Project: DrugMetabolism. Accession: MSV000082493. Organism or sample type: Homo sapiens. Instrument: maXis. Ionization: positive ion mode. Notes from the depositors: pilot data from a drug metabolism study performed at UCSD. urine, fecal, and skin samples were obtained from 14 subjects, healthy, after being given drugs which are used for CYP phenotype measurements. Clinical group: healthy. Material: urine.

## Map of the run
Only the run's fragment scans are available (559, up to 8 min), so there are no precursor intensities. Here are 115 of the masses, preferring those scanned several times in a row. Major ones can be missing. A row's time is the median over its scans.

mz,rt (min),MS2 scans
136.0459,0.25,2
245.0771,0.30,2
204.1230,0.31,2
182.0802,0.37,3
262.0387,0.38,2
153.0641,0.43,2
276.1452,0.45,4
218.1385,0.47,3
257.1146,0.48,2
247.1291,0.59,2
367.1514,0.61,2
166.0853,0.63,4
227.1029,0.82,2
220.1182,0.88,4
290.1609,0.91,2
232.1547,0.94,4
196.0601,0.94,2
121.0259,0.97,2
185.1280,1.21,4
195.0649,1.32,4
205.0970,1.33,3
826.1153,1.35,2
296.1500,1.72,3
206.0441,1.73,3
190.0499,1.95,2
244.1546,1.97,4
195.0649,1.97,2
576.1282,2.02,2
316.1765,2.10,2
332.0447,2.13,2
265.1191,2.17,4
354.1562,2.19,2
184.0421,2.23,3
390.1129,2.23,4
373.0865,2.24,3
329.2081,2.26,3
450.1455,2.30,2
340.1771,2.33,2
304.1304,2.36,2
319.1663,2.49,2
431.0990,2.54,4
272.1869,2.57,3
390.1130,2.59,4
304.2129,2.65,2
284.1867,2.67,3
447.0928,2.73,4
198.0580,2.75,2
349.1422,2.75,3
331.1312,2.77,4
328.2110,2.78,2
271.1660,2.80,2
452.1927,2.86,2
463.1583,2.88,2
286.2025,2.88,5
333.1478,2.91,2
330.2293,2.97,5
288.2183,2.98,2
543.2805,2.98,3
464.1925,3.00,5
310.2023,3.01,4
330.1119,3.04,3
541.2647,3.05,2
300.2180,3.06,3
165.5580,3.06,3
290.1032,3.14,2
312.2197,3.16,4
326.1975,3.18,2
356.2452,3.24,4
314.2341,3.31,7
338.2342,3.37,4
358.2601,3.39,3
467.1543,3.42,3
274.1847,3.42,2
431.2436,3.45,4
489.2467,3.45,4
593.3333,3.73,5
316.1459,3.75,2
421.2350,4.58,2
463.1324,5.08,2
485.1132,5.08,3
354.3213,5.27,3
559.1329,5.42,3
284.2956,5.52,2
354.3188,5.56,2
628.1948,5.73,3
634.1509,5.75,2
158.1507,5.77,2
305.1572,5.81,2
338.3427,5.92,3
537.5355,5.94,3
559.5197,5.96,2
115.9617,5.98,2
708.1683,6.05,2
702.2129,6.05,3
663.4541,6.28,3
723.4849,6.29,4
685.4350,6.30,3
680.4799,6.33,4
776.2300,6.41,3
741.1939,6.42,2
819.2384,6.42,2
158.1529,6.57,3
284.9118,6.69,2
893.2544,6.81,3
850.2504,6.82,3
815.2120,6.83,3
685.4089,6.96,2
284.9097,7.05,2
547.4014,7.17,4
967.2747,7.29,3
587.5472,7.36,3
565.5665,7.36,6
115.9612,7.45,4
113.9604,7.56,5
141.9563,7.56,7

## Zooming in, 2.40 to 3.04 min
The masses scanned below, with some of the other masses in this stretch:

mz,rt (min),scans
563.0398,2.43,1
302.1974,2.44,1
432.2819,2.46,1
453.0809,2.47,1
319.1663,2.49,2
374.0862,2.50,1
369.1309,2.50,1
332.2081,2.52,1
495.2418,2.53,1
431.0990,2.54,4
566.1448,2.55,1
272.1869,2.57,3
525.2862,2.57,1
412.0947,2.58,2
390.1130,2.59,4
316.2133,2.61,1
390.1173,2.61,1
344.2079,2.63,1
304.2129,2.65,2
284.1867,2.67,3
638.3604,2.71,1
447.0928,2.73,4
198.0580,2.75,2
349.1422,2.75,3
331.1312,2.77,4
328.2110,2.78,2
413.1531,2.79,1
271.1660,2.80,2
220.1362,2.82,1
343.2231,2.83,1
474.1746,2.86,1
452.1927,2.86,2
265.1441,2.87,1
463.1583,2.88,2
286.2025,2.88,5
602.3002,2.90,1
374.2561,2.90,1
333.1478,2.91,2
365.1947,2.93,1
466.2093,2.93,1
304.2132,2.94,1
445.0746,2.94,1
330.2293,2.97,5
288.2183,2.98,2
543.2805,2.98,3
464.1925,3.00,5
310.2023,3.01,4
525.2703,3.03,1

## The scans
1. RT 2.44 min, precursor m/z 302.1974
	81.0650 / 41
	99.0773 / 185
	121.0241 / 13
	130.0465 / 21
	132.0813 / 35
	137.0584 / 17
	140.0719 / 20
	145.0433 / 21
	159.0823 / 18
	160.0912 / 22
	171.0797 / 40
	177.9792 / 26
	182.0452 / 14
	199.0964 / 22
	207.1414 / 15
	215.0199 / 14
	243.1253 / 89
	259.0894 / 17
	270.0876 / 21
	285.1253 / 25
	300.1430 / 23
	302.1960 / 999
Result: Ion formula C15H28NO5+; adduct and structure open. A better scan would help confirm this.

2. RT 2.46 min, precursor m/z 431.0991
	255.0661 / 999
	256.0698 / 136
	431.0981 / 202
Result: Ion C21H19O10+, likely [M+H]+ of C21H18O10; structure open. Confidence 0.84. Class: Isoflavonoids.
Chance of each structure for C21H18O10 [M+H]+: daidzein-7-o-glucuronide, O=C(O)C1OC(Oc2ccc3c(=O)c(-c4ccc(O)cc4)coc3c2)C(O)C(O)C1O, p=0.49; Daidzein 4'-O-glucuronide, O=C(O)C1OC(Oc2ccc(-c3coc4cc(O)ccc4c3=O)cc2)C(O)C(O)C1O, p=0.06; other, p=0.45
Peak formulas, by exact mass: m/z 431.0981 precursor; m/z 255.0661 C15H11O4+ (loss of C6H8O6)

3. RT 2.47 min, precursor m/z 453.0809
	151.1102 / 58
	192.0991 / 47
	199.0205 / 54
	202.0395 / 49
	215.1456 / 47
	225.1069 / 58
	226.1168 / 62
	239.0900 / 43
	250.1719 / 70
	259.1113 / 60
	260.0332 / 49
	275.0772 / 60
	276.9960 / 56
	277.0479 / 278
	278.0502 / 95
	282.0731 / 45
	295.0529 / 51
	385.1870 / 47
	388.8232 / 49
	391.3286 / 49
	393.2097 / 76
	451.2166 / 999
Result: Appears at about the same time as scan 2, and the two masses fit one molecule, C21H18O10, as [M+H]+ there and [M+Na]+ here. So this ion is probably C21H18NaO10+.

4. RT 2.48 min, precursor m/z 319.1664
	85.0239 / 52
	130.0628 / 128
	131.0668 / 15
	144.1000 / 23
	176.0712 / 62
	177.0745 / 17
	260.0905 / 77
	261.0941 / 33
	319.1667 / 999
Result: Ion C17H23N2O4+, likely [M+H]+ of C17H22N2O4; structure open. Confidence 0.75.
Chance of each structure for C17H22N2O4 [M+H]+: C[N+](C)(C)CC(CC(=O)[O-])OC(=O)Cc1c[nH]c2ccccc12, p=0.49; other, p=0.51
Peak formulas, by exact mass: m/z 319.1667 precursor; m/z 260.0905 C14H14NO4+ (loss of C3H9N); m/z 176.0712 C10H10NO2+ (loss of C7H13NO2); m/z 144.1000 C7H14NO2+ (loss of C10H9NO2)

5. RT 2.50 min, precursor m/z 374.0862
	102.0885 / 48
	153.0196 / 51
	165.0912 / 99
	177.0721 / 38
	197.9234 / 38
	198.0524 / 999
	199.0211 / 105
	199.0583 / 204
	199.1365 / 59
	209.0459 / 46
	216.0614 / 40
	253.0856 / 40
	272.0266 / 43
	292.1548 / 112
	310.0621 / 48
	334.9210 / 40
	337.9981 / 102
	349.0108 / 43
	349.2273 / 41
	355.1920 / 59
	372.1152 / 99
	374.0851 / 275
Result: Ion C16H17NNaO8+, likely [M+Na]+ of C16H17NO8; structure open. A better scan would help confirm this. Confidence 0.80.
Peak formulas, by exact mass: m/z 374.0851 precursor; m/z 198.0524 C10H9NNaO2+ (loss of C6H8O6); m/z 165.0912 C10H13O2+

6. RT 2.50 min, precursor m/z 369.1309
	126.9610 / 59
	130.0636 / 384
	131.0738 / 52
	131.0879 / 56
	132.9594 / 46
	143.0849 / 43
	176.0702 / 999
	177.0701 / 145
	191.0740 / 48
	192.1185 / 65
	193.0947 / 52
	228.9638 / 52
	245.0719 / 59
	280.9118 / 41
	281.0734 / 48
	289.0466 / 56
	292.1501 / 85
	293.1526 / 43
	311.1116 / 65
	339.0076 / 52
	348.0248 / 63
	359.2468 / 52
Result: Appears at about the same time as scan 5, and together they fit one molecule, C16H17NO8, as [M+Na]+ there and [M+NH4]+ here. So this ion is probably C16H21N2O8+.
Chance of each structure for C16H17NO8 [M+NH4]+: Indolylacetylglucuronide, O=C(Cc1c[nH]c2ccccc12)OC1OC(C(=O)O)C(O)C(O)C1O, p=0.14; O=C(O)Cc1cn(C2OC(C(=O)O)C(O)C(O)C2O)c2ccccc12 (in silico), p=0.04; other, p=0.82
Peak formulas, by exact mass: m/z 311.1116 C15H19O7+ (loss of CH2N2O); m/z 289.0466 C13H9N2O6+; m/z 281.0734 C12H13N2O6+ (loss of C4H8O2); m/z 193.0947 C10H13N2O2+ (loss of C6H8O6); m/z 177.0701 C14H9+; m/z 176.0702 C10H10NO2+ (loss of C6H11NO6); m/z 143.0849 C11H11+; m/z 130.0636 C9H8N+

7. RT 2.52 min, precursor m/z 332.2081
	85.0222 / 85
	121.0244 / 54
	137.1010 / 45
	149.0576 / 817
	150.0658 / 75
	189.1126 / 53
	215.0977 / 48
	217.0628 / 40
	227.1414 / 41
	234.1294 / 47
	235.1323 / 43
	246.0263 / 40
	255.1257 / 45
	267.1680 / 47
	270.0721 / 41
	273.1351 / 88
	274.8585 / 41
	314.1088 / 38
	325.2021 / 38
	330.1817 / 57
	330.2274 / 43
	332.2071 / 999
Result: Ion formula probably C16H30NO6+. A better scan would help confirm this. Confidence 0.75.
Peak formulas, by exact mass: m/z 332.2071 precursor; m/z 235.1323 C14H19O3+; m/z 189.1126 C9H17O4+ (loss of C7H13NO2); m/z 149.0576 C9H9O2+

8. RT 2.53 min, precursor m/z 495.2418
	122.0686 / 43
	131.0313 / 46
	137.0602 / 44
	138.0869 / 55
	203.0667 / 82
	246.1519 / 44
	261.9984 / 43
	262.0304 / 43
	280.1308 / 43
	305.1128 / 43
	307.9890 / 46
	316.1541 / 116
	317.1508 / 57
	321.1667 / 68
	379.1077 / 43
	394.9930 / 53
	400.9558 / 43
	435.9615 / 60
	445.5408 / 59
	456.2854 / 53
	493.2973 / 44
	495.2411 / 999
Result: Ion formula probably C22H39O12+. A better scan would help confirm this.

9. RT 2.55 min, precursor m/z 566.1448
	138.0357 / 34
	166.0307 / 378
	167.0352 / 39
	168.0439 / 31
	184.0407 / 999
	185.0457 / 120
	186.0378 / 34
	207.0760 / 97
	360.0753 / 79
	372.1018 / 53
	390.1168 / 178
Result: Ion formula probably C24H28N3O11S+. Confidence 0.60.
Peak formulas, by exact mass: m/z 360.0753 C14H18NO8S+; m/z 207.0760 C10H11N2O3+; m/z 184.0407 C8H10NO2S+; m/z 166.0307 C8H8NOS+

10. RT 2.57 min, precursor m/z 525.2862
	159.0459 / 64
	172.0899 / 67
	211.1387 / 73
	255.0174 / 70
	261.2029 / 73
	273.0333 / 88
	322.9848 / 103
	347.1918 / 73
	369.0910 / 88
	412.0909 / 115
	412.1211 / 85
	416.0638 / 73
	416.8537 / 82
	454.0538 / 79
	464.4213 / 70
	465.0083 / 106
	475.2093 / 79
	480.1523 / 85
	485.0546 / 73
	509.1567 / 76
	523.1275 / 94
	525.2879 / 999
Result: Ion formula probably C22H46NaO12+. Another ion of the same compound would help confirm this.

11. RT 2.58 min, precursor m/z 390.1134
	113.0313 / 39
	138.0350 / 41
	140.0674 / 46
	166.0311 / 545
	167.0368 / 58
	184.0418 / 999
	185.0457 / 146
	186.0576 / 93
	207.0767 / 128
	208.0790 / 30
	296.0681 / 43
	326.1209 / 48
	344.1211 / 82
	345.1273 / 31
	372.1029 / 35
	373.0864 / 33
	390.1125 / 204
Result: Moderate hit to cefprozil, CC=CC1=C(C(=O)O)N2C(=O)C(NC(=O)C(N)c3ccc(O)cc3)C2SC1; C18H19N3O5S as [M+H]+. The formula is firmer than the structure.
Peak formulas, by exact mass: m/z 390.1125 precursor; m/z 344.1211 C17H18N3O5+ (loss of CH2S); m/z 186.0576 C8H12NO2S+; m/z 184.0418 C8H10NO2S+; m/z 166.0311 C8H8NOS+

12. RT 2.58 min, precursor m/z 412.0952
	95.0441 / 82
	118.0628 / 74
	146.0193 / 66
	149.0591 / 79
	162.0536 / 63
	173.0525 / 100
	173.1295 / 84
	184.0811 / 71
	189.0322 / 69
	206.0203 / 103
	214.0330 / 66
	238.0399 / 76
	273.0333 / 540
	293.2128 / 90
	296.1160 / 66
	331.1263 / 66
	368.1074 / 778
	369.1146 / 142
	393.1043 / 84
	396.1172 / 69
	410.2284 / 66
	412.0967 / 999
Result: Elutes with scan 11, and together they fit one molecule, C18H19N3O5S, as [M+H]+ there and [M+Na]+ here. That would make the ion C18H19N3NaO5S+.

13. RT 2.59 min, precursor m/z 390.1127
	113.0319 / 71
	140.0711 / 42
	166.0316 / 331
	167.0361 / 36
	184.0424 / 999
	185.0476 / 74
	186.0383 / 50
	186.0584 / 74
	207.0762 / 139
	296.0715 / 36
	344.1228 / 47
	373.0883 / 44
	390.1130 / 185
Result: Formula C18H19N3O5S, ion [M+H]+. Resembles cefprozil (c1cc(C(N)C(=O)NC2C(=O)N3C(C(=O)O)=C(C=CC)CSC23)ccc1O) but not peak for peak; possibly an isomer.
Peak formulas, by exact mass: m/z 390.1130 precursor; m/z 344.1228 C17H18N3O5+ (loss of CH2S); m/z 207.0762 C10H11N2O3+ (loss of C8H9NO2S); m/z 186.0584 C8H12NO2S+; m/z 184.0424 C8H10NO2S+; m/z 166.0316 C8H8NOS+; m/z 140.0711 C7H10NO2+

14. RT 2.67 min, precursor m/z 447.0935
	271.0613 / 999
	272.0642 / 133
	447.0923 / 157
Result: Ion C21H19O11+, likely [M+H]+ of C21H18O11; structure open. Confidence 0.99. Class: Isoflavonoids.
Chance of each structure for C21H18O11 [M+H]+: O=C(O)C1OC(Oc2cc(O)c3c(=O)c(-c4ccc(O)cc4)coc3c2)C(O)C(O)C1O, p=0.16; other, p=0.84
Peak formulas, by exact mass: m/z 447.0923 precursor; m/z 271.0613 C15H11O5+ (loss of C6H8O6)

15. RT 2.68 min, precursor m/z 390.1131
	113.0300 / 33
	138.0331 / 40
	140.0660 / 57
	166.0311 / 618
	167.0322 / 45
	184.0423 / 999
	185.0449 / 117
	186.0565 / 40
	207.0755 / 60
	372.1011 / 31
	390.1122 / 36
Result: Tentative: cefprozil (C18H19N3O5S, [M+H]+), CC=CC1=C(C(=O)O)N2C(=O)C(NC(=O)C(N)c3ccc(O)cc3)C2SC1, or a close isomer. Belongs to Organoheterocyclic compounds / Lactams.
Peak formulas, by exact mass: m/z 390.1122 precursor; m/z 207.0755 C10H11N2O3+ (loss of C8H9NO2S); m/z 186.0565 C8H12NO2S+; m/z 184.0423 C8H10NO2S+; m/z 166.0311 C8H8NOS+

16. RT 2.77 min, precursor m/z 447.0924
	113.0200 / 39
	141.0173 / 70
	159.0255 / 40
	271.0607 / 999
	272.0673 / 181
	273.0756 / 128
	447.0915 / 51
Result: Ion formula C21H19O11+; adduct and structure open. Confidence 0.99.
Peak formulas, by exact mass: m/z 447.0915 precursor; m/z 273.0756 C15H13O5+ (loss of C6H6O6); m/z 271.0607 C15H11O5+ (loss of C6H8O6); m/z 141.0173 C6H5O4+

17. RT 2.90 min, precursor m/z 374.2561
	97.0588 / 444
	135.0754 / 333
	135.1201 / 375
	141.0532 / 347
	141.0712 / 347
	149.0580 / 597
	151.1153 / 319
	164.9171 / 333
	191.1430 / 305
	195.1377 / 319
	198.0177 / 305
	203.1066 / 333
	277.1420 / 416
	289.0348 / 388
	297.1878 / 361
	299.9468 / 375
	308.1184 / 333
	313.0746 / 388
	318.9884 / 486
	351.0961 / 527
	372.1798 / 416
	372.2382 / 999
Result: Formula: undetermined. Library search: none.

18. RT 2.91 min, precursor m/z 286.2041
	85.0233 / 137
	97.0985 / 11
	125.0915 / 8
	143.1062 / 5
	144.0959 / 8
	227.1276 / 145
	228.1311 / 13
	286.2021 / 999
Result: Ion formula C15H28NO4+; adduct and structure open. Confidence 1.00. Class: Fatty Acyls.
Peak formulas, by exact mass: m/z 286.2021 precursor; m/z 227.1276 C12H19O4+ (loss of C3H9N)

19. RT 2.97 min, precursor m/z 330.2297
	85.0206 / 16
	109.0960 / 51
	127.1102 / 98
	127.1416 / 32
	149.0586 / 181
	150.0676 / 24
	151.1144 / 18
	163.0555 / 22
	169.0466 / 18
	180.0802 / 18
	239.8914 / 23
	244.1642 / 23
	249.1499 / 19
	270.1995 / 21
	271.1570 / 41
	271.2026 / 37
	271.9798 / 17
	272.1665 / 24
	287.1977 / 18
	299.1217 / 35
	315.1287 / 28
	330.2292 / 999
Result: Ion formula C17H32NO5+; adduct and structure open. A better scan would help confirm this.

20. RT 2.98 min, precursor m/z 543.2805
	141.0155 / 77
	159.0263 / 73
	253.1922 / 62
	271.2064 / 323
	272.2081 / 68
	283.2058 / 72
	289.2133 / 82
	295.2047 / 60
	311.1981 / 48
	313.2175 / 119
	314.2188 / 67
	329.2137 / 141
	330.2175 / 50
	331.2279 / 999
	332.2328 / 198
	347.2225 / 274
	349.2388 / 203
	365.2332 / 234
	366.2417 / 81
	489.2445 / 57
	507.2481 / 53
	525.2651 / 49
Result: Ion C27H43O11+, likely [M+H]+ of C27H42O11; structure open. Confidence 0.87.
Chance of each structure for C27H42O11 [M+H]+: CC12CCC(OC3OC(C(=O)O)C(O)C(O)C3O)CC1CCC1C2C(=O)CC2(C)C1CCC2(O)C(O)CO, p=0.15; Cortolone-3-glucuronide, CC12CC(OC3OC(C(=O)O)C(O)C(O)C3O)CCC1CCC1C2C(=O)CC2(C)C1CCC2(O)C(O)CO, p=0.10; CC12CCC(O)CC1CCC1C2C(O)CC2(C)C1CCC2(O)C(=O)COC1OC(C(=O)O)C(O)C(O)C1O, p=0.04; other, p=0.71
Peak formulas, by exact mass: m/z 525.2651 C27H41O10+ (loss of H2O); m/z 489.2445 C27H37O8+ (loss of 3 H2O); m/z 365.2332 C21H33O5+ (loss of C6H10O6); m/z 349.2388 C21H33O4+ (loss of C6H10O7); m/z 347.2225 C21H31O4+ (loss of C6H12O7); m/z 331.2279 C21H31O3+; m/z 313.2175 C21H29O2+; m/z 295.2047 C21H27O+; m/z 289.2133 C19H29O2+; m/z 283.2058 C20H27O+; m/z 271.2064 C19H27O+; m/z 253.1922 C19H25+

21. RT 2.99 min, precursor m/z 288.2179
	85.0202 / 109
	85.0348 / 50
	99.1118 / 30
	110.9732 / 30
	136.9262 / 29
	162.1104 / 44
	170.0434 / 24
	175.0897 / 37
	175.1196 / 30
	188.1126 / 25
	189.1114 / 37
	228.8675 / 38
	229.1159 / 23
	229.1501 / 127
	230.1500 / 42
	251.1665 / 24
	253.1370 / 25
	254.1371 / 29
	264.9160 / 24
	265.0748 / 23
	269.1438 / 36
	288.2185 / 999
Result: Ion formula C15H30NO4+; adduct and structure open. A better scan would help confirm this.

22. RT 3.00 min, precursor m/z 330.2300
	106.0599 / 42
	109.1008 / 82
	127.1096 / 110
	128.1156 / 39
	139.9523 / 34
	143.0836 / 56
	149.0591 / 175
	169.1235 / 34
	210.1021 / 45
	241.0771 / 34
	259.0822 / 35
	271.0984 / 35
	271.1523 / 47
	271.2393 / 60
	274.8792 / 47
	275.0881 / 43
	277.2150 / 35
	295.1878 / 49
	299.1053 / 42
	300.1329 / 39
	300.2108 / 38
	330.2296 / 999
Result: Ion formula C17H32NO5+; adduct and structure open. A better scan would help confirm this.

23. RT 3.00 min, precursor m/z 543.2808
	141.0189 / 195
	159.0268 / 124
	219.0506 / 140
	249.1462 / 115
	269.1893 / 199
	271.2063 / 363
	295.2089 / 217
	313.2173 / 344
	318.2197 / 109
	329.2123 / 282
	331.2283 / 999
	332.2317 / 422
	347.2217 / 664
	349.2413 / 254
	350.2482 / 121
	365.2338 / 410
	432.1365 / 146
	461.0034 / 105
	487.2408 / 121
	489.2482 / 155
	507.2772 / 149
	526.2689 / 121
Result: Ion formula probably C27H43O11+. Confidence 0.56.
Chance of each structure for C27H42O11 [M+H]+: Cortolone-3-glucuronide, CC12CC(OC3OC(C(=O)O)C(O)C(O)C3O)CCC1CCC1C2C(=O)CC2(C)C1CCC2(O)C(O)CO, p=0.32; CC12CCC(OC3OC(C(=O)O)C(O)C(O)C3O)CC1CCC1C2C(O)CC2(C)C1CCC2(O)C(=O)CO, p=0.03; other, p=0.65
Peak formulas, by exact mass: m/z 489.2482 C27H37O8+ (loss of 3 H2O); m/z 365.2338 C21H33O5+ (loss of C6H10O6); m/z 347.2217 C21H31O4+ (loss of C6H12O7); m/z 331.2283 C21H31O3+; m/z 329.2123 C21H29O3+; m/z 313.2173 C21H29O2+; m/z 295.2089 C14H31O6+; m/z 271.2063 C19H27O+; m/z 269.1893 C19H25O+; m/z 249.1462 C15H21O3+; m/z 219.0506 C8H11O7+; m/z 159.0268 C6H7O5+; m/z 141.0189 C6H5O4+

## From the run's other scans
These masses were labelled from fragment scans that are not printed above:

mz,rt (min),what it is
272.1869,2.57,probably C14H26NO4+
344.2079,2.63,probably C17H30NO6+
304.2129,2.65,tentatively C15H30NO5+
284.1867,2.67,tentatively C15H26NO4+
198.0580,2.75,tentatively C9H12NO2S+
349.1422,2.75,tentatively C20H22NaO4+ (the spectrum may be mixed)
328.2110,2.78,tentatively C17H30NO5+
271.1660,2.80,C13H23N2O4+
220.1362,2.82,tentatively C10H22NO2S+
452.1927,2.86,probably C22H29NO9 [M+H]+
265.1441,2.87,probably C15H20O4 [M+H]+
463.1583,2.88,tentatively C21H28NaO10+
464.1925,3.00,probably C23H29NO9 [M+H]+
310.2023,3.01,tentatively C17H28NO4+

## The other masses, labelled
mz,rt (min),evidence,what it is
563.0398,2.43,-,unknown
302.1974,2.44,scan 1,probably C15H28NO5+
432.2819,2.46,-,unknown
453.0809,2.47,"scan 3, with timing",probably [M+Na]+ of the molecule that gives 431.0990 (C21H18O10)
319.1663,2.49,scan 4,probably C17H22N2O4 [M+H]+
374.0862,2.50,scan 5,probably C16H17NO8 [M+Na]+
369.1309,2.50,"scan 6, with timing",probably [M+NH4]+ of the molecule that gives 374.0862 (C16H17NO8)
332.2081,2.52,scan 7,tentatively C16H30NO6+
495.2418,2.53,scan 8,tentatively C22H39O12+
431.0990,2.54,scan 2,probably C21H18O10 [M+H]+
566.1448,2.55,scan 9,tentatively C24H28N3O11S+
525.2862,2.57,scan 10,tentatively C22H46NaO12+
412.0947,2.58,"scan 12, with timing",probably [M+Na]+ of the molecule that gives 390.1130 (tentatively cefprozil or an isomer)
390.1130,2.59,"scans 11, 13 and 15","tentatively cefprozil or an isomer, C18H19N3O5S [M+H]+"
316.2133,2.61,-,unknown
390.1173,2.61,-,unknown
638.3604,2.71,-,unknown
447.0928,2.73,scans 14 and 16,probably C21H18O11 [M+H]+
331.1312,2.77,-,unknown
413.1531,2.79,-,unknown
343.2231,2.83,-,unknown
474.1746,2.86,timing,probably [M+Na]+ of the molecule that gives 452.1927 (C22H29NO9)
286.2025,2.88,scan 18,C15H28NO4+
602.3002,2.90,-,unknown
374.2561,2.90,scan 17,unknown
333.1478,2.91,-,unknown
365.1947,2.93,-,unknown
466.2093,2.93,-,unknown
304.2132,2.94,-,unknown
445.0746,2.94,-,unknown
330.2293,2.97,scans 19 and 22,probably C17H32NO5+
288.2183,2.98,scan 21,probably C15H30NO4+
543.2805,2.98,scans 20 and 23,probably C27H42O11 [M+H]+
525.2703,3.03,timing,probably [M+H-H2O]+ of the molecule that gives 543.2805 (C27H42O11)

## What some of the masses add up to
- At 2.50 min, 2 masses probably come from one molecule, C16H17NO8: 374.0862 [M+Na]+ and 369.1309 [M+NH4]+.
- At 2.54 min, 2 masses probably come from one molecule, C21H18O10: 431.0990 [M+H]+ and 453.0809 [M+Na]+.
- At 2.59 min, 2 masses probably come from one molecule, tentatively cefprozil or an isomer (C18H19N3O5S): 390.1130 [M+H]+ and 412.0947 [M+Na]+.
- At 2.86 min, 2 masses probably come from one molecule, C22H29NO9: 452.1927 [M+H]+ and 474.1746 [M+Na]+.
- At 2.98 min, 2 masses probably come from one molecule, C27H42O11: 543.2805 [M+H]+ and 525.2703 [M+H-H2O]+.